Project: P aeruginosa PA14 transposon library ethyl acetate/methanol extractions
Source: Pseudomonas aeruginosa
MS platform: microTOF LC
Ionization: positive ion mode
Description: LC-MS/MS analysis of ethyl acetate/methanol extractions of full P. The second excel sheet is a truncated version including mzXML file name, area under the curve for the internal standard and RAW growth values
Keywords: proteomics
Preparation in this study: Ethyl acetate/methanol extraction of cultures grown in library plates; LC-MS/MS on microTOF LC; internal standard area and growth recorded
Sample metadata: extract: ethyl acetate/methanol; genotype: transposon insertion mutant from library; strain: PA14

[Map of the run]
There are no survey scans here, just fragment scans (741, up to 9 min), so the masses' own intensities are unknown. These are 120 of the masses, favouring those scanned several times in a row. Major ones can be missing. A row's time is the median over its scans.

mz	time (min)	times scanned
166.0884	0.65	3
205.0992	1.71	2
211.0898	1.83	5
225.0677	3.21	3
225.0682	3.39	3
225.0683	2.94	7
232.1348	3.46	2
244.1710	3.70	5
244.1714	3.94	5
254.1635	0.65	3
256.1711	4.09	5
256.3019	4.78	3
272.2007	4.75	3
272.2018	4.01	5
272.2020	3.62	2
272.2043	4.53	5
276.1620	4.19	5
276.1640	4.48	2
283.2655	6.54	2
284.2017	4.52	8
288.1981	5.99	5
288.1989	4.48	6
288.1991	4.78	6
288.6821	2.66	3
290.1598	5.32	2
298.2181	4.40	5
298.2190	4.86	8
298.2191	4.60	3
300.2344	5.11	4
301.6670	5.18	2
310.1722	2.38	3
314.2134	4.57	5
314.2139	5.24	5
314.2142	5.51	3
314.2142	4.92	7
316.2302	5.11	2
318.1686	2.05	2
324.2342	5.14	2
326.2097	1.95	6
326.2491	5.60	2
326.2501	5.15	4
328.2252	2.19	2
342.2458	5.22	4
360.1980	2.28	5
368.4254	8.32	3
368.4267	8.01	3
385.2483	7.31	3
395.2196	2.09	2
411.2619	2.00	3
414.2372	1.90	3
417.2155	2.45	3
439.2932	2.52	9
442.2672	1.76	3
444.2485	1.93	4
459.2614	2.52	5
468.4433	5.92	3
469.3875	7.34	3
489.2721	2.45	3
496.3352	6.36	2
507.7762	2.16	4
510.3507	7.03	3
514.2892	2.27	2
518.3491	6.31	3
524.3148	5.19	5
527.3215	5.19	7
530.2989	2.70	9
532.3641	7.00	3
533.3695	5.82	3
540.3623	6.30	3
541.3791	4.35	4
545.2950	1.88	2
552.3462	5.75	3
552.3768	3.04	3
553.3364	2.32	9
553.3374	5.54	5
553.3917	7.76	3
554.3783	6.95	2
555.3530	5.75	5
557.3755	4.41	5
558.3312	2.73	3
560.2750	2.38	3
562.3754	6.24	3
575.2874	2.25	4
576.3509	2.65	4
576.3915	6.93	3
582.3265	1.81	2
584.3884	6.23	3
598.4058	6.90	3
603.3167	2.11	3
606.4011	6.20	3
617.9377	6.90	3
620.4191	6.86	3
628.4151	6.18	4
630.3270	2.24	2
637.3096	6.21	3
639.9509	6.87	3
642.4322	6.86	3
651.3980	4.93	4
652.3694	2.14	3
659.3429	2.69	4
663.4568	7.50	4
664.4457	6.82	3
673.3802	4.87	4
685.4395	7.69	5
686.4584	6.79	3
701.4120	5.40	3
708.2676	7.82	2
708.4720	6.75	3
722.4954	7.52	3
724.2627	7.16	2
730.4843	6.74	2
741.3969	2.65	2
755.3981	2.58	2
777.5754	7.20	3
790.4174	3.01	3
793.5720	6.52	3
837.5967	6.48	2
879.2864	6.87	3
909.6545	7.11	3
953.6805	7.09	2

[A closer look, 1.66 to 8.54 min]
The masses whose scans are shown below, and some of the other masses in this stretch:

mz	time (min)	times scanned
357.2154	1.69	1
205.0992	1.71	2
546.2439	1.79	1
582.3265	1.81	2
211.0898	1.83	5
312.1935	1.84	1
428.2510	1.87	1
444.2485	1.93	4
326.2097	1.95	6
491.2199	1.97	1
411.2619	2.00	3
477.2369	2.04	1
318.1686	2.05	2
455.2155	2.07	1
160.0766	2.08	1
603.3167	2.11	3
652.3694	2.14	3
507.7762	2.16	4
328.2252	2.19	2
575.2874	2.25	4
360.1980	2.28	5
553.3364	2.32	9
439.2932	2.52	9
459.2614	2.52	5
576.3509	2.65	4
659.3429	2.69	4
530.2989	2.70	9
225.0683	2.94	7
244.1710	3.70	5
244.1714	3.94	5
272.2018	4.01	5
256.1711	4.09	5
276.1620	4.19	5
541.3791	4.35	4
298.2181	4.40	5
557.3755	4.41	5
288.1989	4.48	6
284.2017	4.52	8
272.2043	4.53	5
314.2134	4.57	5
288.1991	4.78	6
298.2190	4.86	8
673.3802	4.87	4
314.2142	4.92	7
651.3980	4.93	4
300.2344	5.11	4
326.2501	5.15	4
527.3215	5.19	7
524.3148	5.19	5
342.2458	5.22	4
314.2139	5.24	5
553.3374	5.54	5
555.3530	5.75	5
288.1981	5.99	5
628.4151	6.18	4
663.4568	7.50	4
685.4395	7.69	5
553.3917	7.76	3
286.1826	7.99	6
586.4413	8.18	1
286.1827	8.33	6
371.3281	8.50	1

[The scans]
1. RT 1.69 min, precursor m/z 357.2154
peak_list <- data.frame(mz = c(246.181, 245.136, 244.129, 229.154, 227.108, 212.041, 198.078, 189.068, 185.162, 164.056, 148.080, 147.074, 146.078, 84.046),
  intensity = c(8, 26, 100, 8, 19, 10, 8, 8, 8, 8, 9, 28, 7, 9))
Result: Likely formula C16H28N4O5 ([M+H]+, ion C16H29N4O5+). A better scan would help confirm this. Confidence 0.79.
Structure candidates for C16H28N4O5 [M+H]+, most likely first:
  Ile-Pro-Gln, CCC(C)C(N)C(=O)N1CCCC1C(=O)NC(CCC(N)=O)C(=O)O (9%)
  Leu-Pro-Gln, CC(C)CC(N)C(=O)N1CCCC1C(=O)NC(CCC(N)=O)C(=O)O (6%)
  not listed (85%)
Peak formulas, by exact mass:
  246.181 C11H24N3O3+ (loss of C5H5NO2)
  245.136 C12H21O5+ (loss of C4H8N4)
  244.129 C10H18N3O4+ (loss of C6H11NO)
  229.154 C11H21N2O3+ (loss of C5H8N2O2)
  198.078 C9H12NO4+ (loss of C7H17N3O)
  164.056 C5H10NO5+ (loss of C11H19N3)
  84.046 C4H6NO+

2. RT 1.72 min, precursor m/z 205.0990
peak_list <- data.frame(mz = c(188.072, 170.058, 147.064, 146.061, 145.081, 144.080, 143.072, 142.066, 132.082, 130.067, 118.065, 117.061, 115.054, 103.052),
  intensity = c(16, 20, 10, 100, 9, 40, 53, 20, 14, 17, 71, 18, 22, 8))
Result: [M+H]+ of C11H12N2O2, probably Tryptophan, NC(Cc1c[nH]c2ccccc12)C(=O)O. Confidence 0.71. Likely class: Indoles and derivatives.
Structure candidates for C11H12N2O2 [M+H]+, most likely first:
  Tryptophan, NC(Cc1c[nH]c2ccccc12)C(=O)O (71%)
  not listed (29%)
Peak formulas, by exact mass:
  188.072 C11H10NO2+ (loss of NH3)
  170.058 C11H8NO+ (loss of H2O + NH3)
  146.061 C9H8NO+ (loss of C2H5NO)
  144.080 C10H10N+ (loss of CH3NO2)
  142.066 C10H8N+ (loss of CH5NO2)
  132.082 C9H10N+ (loss of C2H3NO2)
  118.065 C8H8N+ (loss of C3H5NO2)
  115.054 C9H7+ (loss of C2H6N2O2)
  103.052 C3H7N2O2+ (loss of C8H6)

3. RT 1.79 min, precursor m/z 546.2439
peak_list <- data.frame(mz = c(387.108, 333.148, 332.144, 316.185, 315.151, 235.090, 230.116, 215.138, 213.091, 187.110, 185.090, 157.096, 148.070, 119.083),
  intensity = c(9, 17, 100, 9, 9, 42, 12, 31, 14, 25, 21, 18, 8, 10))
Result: Likely formula C22H35N5O11 ([M+H]+, ion C22H36N5O11+). Confidence 0.91. Likely class: Polypeptides. A better scan would help confirm this.
Structure candidates for C22H35N5O11 [M+H]+, most likely first:
  CC(C)C(NC(=O)C(N)CC(=O)O)C(=O)N1CCCC1C(=O)NC(CO)C(=O)NC(CCC(=O)O)C(=O)O (in silico) (19%)
  not listed (81%)
Peak formulas, by exact mass:
  315.151 C9H23N4O8+
  235.090 C8H15N2O6+
  215.138 C10H19N2O3+
  213.091 C14H13O2+
  157.096 C7H13N2O2+
  148.070 C4H10N3O3+
  119.083 C4H11N2O2+

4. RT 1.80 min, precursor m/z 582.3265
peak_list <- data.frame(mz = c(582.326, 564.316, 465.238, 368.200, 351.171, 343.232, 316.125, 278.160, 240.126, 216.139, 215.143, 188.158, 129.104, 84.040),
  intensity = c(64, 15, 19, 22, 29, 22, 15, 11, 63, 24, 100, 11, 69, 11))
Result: Likely formula C26H43N7O8 ([M+H]+, ion C26H44N7O8+). Confidence 0.91. Likely class: Polypeptides. A better scan would help confirm this.
Structure candidates for C26H43N7O8 [M+H]+, most likely first:
  CC(C)C(NC(=O)C1CCCN1C(=O)C(CCCCN)NC(=O)C(CCC(N)=O)NC(=O)C1CCC(=O)N1)C(=O)O (in silico) (15%)
  not listed (85%)
Peak formulas, by exact mass:
  582.326 C26H44N7O8+ (precursor)
  564.316 C26H42N7O7+ (loss of H2O)
  465.238 C22H33N4O7+ (loss of C4H11N3O)
  316.125 C11H18N5O6+
  240.126 C13H14N5+
  216.139 C14H18NO+
  215.143 C15H19O+

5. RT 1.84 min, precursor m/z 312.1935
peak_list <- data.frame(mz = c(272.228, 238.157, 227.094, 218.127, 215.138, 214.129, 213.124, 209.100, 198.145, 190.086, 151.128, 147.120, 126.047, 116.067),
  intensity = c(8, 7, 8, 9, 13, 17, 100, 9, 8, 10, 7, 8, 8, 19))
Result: [M+H]+ of C15H25N3O4; a weak lead is Val-pro-pro, CC(C)C(N)C(=O)N1CCCC1C(=O)N1CCCC1C(=O)O or something close to it. A better scan would help confirm this. Confidence 0.66.
Structure candidates for C15H25N3O4 [M+H]+, most likely first:
  Val-pro-pro, CC(C)C(N)C(=O)N1CCCC1C(=O)N1CCCC1C(=O)O (35%)
  CCCC(N)C(=O)N1CCCC1C(=O)N1CCCC1C(=O)O (in silico) (5%)
  not listed (60%)
Peak formulas, by exact mass:
  238.157 C12H20N3O2+ (loss of C3H6O2)
  215.138 C10H19N2O3+ (loss of C5H7NO)
  213.124 C10H17N2O3+ (loss of C5H9NO)

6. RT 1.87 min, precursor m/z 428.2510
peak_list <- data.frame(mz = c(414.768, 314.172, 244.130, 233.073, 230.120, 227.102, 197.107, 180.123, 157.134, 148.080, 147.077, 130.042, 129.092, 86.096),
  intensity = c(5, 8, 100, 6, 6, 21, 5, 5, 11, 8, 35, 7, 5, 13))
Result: Likely formula C19H33N5O6 ([M+H]+, ion C19H34N5O6+). Confidence 0.88. Likely class: Polypeptides. A better scan would help confirm this.
Structure candidates for C19H33N5O6 [M+H]+, most likely first:
  CCC(C)C(NC(=O)C(C)N)C(=O)N1CCCC1C(=O)NC(CCC(N)=O)C(=O)O (in silico) (11%)
  CC(C)CC(NC(=O)C(C)N)C(=O)N1CCCC1C(=O)NC(CCC(N)=O)C(=O)O (in silico) (7%)
  not listed (82%)
Peak formulas, by exact mass:
  314.172 C14H24N3O5+ (loss of C5H10N2O)
  244.130 C10H18N3O4+ (loss of C9H16N2O2)
  233.073 C15H9N2O+
  230.120 C14H16NO2+
  227.102 C10H15N2O4+
  197.107 C13H13N2+
  157.134 C8H17N2O+
  147.077 C5H11N2O3+
  129.092 C7H13O2+
  86.096 C5H12N+

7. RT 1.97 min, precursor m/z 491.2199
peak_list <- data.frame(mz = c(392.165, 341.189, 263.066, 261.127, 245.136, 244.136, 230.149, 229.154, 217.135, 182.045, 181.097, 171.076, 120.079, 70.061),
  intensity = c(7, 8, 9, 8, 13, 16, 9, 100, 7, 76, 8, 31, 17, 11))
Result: Tentative composition C20H35N4O8S+. Confidence 0.65.
Structure candidates for C20H34N4O8S [M+H]+, most likely first:
  CC(C)CC(NC(=O)C1CCCN1C(=O)C(CC(=O)O)NC(=O)C(N)CCS(C)=O)C(=O)O (in silico) (11%)
  not listed (89%)
Peak formulas, by exact mass:
  392.165 C19H26N3O4S+
  230.149 C10H20N3O3+
  229.154 C11H21N2O3+
  182.045 C8H8NO4+
  181.097 C9H13N2O2+
  171.076 C7H11N2O3+
  120.079 C8H10N+

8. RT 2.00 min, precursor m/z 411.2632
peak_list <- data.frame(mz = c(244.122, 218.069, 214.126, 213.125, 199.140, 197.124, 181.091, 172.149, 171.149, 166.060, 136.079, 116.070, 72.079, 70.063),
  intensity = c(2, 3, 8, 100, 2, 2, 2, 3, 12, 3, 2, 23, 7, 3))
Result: Likely CC(C)C(N)C(=O)NC(C(=O)N1CCCC1C(=O)N1CCCC1C(=O)O)C(C)C or a close isomer (C20H34N4O5, [M+H]+). Confidence 0.75. Likely class: Polypeptides.
Peak formulas, by exact mass:
  213.125 C10H17N2O3+ (loss of C10H18N2O2)
  171.149 C9H19N2O+
  116.070 C5H10NO2+

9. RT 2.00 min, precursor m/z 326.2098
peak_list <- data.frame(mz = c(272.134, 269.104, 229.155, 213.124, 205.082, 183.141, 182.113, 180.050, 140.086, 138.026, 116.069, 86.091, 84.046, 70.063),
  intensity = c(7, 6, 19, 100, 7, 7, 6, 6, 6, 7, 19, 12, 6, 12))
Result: Tentative composition C16H28N3O4+. Confidence 0.58.
Structure candidates for C16H27N3O4 [M+H]+, most likely first:
  Ile-Pro-Pro, CCC(C)C(N)C(=O)N1CCCC1C(=O)N1CCCC1C(=O)O (43%)
  Leu-Pro-Pro, CC(C)CC(N)C(=O)N1CCCC1C(=O)N1CCCC1C(=O)O (5%)
  not listed (52%)
Peak formulas, by exact mass:
  229.155 C11H21N2O3+ (loss of C5H7NO)
  213.124 C10H17N2O3+ (loss of C6H11NO)
  182.113 C5H16N3O4+ (loss of C11H12)
  116.069 C5H10NO2+
  84.046 C4H6NO+

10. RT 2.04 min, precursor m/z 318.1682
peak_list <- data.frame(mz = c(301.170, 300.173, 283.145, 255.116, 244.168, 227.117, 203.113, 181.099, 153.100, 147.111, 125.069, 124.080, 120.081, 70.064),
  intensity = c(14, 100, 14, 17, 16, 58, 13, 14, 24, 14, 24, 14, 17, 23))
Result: Tentative composition C18H24NO4+. A better scan would help confirm this. Some main peaks are unassigned, so the spectrum may be mixed.

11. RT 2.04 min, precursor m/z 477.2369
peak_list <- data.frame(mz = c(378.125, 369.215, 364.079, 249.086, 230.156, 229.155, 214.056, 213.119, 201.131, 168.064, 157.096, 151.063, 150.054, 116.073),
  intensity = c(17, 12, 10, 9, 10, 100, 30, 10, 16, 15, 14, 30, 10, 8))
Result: Likely formula C20H36N4O7S ([M+H]+, ion C20H37N4O7S+). A better scan would help confirm this. Confidence 0.84.
Structure candidates for C20H36N4O7S [M+H]+, most likely first:
  CCC(C)C(NC(=O)C1CCCN1C(=O)C(CCS(C)=O)NC(=O)C(N)C(C)O)C(=O)O (in silico) (7%)
  CC(C)CC(NC(=O)C1CCCN1C(=O)C(CCS(C)=O)NC(=O)C(N)C(C)O)C(=O)O (in silico) (3%)
  not listed (90%)
Peak formulas, by exact mass:
  229.155 C11H21N2O3+
  201.131 C11H21OS+
  157.096 C7H13N2O2+
  150.054 C8H8NO2+

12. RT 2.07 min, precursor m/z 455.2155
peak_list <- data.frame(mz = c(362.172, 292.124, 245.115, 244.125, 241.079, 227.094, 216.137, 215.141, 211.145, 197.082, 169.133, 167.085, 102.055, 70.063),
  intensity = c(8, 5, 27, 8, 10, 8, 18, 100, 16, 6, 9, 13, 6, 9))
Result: Likely formula C20H30N4O8 ([M+H]+, ion C20H31N4O8+). Confidence 0.89. Likely class: Polypeptides. A better scan would help confirm this.
Structure candidates for C20H30N4O8 [M+H]+, most likely first:
  CC(C)C(NC(=O)C1CCCN1C(=O)C(CCC(=O)O)NC(=O)C1CCC(=O)N1)C(=O)O (in silico) (18%)
  not listed (82%)
Peak formulas, by exact mass:
  362.172 C18H24N3O5+ (loss of C2H7NO3)
  241.079 C5H13N4O7+
  227.094 C12H11N4O+
  216.137 C14H18NO+
  211.145 C11H19N2O2+
  169.133 C9H17N2O+
  167.085 C13H11+
  102.055 C4H8NO2+
  70.063 C4H8N+

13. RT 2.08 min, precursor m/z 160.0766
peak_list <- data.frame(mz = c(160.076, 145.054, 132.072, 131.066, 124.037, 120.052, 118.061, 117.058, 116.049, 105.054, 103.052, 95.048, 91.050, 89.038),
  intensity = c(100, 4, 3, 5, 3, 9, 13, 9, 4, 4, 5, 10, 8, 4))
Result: Likely formula C10H9NO ([M+H]+, ion C10H10NO+).

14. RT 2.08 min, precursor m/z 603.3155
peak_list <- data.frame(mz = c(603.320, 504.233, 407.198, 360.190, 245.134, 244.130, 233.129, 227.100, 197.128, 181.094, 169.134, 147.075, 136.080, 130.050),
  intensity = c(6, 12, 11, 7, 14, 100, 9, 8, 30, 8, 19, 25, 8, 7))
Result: Likely CC(C)C(N)C(=O)N1CCCC1C(=O)NC(Cc1ccc(O)cc1)C(=O)N1CCCC1C(=O)NC(CCC(N)=O)C(=O)O or a close isomer (C29H42N6O8, [M+H]+). Confidence 0.76. Likely class: Polypeptides.
Peak formulas, by exact mass:
  603.320 C29H43N6O8+ (precursor)
  504.233 C25H34N3O8+ (loss of C4H9N3)
  407.198 C24H27N2O4+ (loss of C5H16N4O4)
  233.129 C13H17N2O2+
  227.100 C5H15N4O6+
  197.128 C10H17N2O2+
  181.094 C4H13N4O4+
  169.134 C9H17N2O+
  130.050 C5H8NO3+

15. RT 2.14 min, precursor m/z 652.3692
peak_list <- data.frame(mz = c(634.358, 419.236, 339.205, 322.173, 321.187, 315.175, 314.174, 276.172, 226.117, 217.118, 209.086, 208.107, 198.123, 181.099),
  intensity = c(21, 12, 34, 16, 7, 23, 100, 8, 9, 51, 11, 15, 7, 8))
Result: Likely formula C30H49N7O9 ([M+H]+, ion C30H50N7O9+). Confidence 0.88. Likely class: Polypeptides.
Structure candidates for C30H49N7O9 [M+H]+, most likely first:
  CC(C)CC(NC(=O)C1CCCN1C(=O)C(N)CCC(N)=O)C(=O)N1CCCC1C(=O)N1CCCC1C(=O)NC(C(=O)O)C(C)O (in silico) (13%)
  not listed (87%)
Peak formulas, by exact mass:
  634.358 C30H48N7O8+ (loss of H2O)
  226.117 C10H16N3O3+
  208.107 C10H14N3O2+
  198.123 C9H16N3O2+

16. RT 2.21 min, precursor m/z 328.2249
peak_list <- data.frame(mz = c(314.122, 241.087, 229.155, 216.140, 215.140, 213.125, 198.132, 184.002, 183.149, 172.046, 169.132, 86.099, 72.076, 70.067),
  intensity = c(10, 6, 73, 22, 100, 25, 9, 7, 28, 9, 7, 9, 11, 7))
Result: Tentative composition C16H30N3O4+. Confidence 0.58.
Structure candidates for C16H29N3O4 [M+H]+, most likely first:
  Ile-Pro-Val, CCC(C)C(N)C(=O)N1CCCC1C(=O)NC(C(=O)O)C(C)C (14%)
  CCC(C)C(NC(=O)C1CCCN1C(=O)C(N)C(C)C)C(=O)O (9%)
  Diprotin B, CC(C)CC(NC(=O)C1CCCN1C(=O)C(N)C(C)C)C(=O)O (5%)
  not listed (72%)
Peak formulas, by exact mass:
  229.155 C11H21N2O3+ (loss of C5H9NO)
  216.140 C14H18NO+
  215.140 C10H19N2O3+ (loss of C6H11NO)
  183.149 C10H19N2O+ (loss of C6H11NO3)
  169.132 C9H17N2O+ (loss of C7H13NO3)
  70.067 C4H8N+

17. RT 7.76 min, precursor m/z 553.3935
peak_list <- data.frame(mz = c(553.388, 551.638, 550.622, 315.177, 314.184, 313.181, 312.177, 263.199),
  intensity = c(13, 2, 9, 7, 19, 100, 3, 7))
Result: Likely CCCCCCCCCCCCOC(=O)CCSCCC(=O)OCCCCCCC(O)CCCCC or a close isomer (C30H58O5S, [M+Na]+). Confidence 0.83. Likely class: Carboxylic acids and derivatives. Another ion of the same compound would help confirm this.

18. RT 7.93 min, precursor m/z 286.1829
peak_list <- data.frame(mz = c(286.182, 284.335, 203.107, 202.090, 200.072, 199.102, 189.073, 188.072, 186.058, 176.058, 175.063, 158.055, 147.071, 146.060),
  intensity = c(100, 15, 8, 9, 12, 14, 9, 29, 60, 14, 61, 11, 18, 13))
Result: Tentative composition C18H24NO2+.

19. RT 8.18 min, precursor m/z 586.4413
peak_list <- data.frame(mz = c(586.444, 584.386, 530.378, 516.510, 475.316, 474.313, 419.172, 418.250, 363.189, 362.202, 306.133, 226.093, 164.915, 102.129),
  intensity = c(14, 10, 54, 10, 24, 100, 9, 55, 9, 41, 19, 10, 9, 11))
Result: Likely formula C36H60NO3P ([M+H]+, ion C36H61NO3P+). Confidence 0.74. Likely class: Benzene and substituted derivatives. A better scan would help confirm this.
Peak formulas, by exact mass:
  586.444 C36H61NO3P+ (precursor)
  530.378 C32H53NO3P+ (loss of C4H8)
  474.313 C28H45NO3P+ (loss of C8H16)
  418.250 C24H37NO3P+ (loss of C12H24)
  102.129 C6H16N+

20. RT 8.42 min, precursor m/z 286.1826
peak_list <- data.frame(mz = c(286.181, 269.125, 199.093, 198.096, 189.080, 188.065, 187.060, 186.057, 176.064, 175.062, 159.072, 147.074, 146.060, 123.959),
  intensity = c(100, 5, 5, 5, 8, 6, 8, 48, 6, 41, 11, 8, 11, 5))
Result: Tentative composition C18H24NO2+. Confidence 0.57.
Structure candidates for C18H23NO2 [M+H]+, most likely first:
  1-hydroxy-2-(non-1-en-1-yl)quinolin-4-one, CCCCCCCC=Cc1cc(=O)c2ccccc2n1O (20%)
  1-hydroxy-2-[(E)-non-2-enyl]quinolin-4-one, CCCCCCC=CCc1cc(=O)c2ccccc2n1O (4%)
  not listed (76%)
Peak formulas, by exact mass:
  286.181 C18H24NO2+ (precursor)
  186.057 C11H8NO2+ (loss of C7H16)
  146.060 C9H8NO+ (loss of C9H16O)

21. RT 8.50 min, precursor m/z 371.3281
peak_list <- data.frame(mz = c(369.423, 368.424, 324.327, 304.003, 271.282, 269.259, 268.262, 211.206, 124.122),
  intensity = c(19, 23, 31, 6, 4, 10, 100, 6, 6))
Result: Tentative composition C21H43N2O3+. A better scan would help confirm this. Confidence 0.76.
Peak formulas, by exact mass:
  269.259 C16H33N2O+ (loss of C5H10O2)
  268.262 C17H34NO+ (loss of C4H9NO2)
  211.206 C14H27O+ (loss of C7H16N2O2)

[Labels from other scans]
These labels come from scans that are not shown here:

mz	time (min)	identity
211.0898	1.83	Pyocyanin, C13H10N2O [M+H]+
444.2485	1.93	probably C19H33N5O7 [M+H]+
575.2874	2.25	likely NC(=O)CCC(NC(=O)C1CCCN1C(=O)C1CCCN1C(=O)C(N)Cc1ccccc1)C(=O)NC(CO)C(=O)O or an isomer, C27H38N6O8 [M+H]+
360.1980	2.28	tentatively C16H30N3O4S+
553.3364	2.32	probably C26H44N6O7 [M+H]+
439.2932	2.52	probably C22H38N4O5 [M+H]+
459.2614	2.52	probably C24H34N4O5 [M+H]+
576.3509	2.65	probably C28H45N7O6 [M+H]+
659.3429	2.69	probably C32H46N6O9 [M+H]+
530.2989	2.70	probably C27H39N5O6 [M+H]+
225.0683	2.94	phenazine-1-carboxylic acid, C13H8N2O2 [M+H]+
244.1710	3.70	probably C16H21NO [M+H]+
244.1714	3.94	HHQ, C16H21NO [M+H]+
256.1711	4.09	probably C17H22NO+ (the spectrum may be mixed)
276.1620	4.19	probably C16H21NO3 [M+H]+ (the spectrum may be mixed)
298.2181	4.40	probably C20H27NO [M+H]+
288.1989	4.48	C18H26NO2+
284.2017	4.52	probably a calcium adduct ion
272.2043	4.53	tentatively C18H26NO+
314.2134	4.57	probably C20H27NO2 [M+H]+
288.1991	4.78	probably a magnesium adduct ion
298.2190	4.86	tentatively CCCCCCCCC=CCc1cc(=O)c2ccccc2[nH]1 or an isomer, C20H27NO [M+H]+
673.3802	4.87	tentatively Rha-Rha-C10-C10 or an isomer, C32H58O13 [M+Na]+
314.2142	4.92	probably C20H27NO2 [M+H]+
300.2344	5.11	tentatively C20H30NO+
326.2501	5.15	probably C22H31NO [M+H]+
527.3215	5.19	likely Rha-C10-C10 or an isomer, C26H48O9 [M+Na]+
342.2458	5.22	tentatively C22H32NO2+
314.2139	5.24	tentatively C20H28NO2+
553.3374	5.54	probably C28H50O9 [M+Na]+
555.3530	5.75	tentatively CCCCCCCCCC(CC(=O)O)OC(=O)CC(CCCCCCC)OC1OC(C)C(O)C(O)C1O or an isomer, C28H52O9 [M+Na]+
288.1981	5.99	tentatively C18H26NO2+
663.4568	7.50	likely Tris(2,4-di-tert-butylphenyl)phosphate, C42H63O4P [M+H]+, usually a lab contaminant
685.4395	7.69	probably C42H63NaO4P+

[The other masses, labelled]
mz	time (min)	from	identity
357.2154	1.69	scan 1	probably C16H28N4O5 [M+H]+
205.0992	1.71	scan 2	likely Tryptophan, C11H12N2O2 [M+H]+
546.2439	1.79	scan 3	probably C22H35N5O11 [M+H]+
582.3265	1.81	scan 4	probably C26H43N7O8 [M+H]+
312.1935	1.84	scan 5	tentatively Val-pro-pro or an isomer, C15H25N3O4 [M+H]+
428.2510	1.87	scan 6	probably C19H33N5O6 [M+H]+
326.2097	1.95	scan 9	tentatively C16H28N3O4+
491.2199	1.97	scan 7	tentatively C20H35N4O8S+
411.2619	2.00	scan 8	likely CC(C)C(N)C(=O)NC(C(=O)N1CCCC1C(=O)N1CCCC1C(=O)O)C(C)C or an isomer, C20H34N4O5 [M+H]+
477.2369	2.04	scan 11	probably C20H36N4O7S [M+H]+
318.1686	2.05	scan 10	tentatively C18H24NO4+ (the spectrum may be mixed)
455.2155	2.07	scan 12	probably C20H30N4O8 [M+H]+
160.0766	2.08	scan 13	probably C10H9NO [M+H]+
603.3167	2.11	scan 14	likely CC(C)C(N)C(=O)N1CCCC1C(=O)NC(Cc1ccc(O)cc1)C(=O)N1CCCC1C(=O)NC(CCC(N)=O)C(=O)O or an isomer, C29H42N6O8 [M+H]+
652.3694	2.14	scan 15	probably C30H49N7O9 [M+H]+
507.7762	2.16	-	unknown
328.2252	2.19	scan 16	tentatively C16H30N3O4+
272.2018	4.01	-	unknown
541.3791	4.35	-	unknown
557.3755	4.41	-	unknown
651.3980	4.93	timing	probably [M+H]+ of the molecule that gives 673.3802 (tentatively Rha-Rha-C10-C10 or an isomer)
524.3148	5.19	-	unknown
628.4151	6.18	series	probably a PEG-type polymer or detergent, one of a series 44.026 Da apart in neutral mass
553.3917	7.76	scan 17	likely CCCCCCCCCCCCOC(=O)CCSCCC(=O)OCCCCCCC(O)CCCCC or an isomer, C30H58O5S [M+Na]+, usually a lab contaminant
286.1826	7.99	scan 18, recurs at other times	tentatively C18H24NO2+ (perhaps background, or a peak's tail)
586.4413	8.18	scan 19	probably C36H60NO3P [M+H]+
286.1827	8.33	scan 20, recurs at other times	tentatively C18H24NO2+ (perhaps background, or a peak's tail)
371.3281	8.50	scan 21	tentatively C21H43N2O3+

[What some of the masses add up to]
- At 4.87 min, 2 masses probably come from one molecule, tentatively Rha-Rha-C10-C10 or an isomer (C32H58O13): 673.3802 [M+Na]+ and 651.3980 [M+H]+.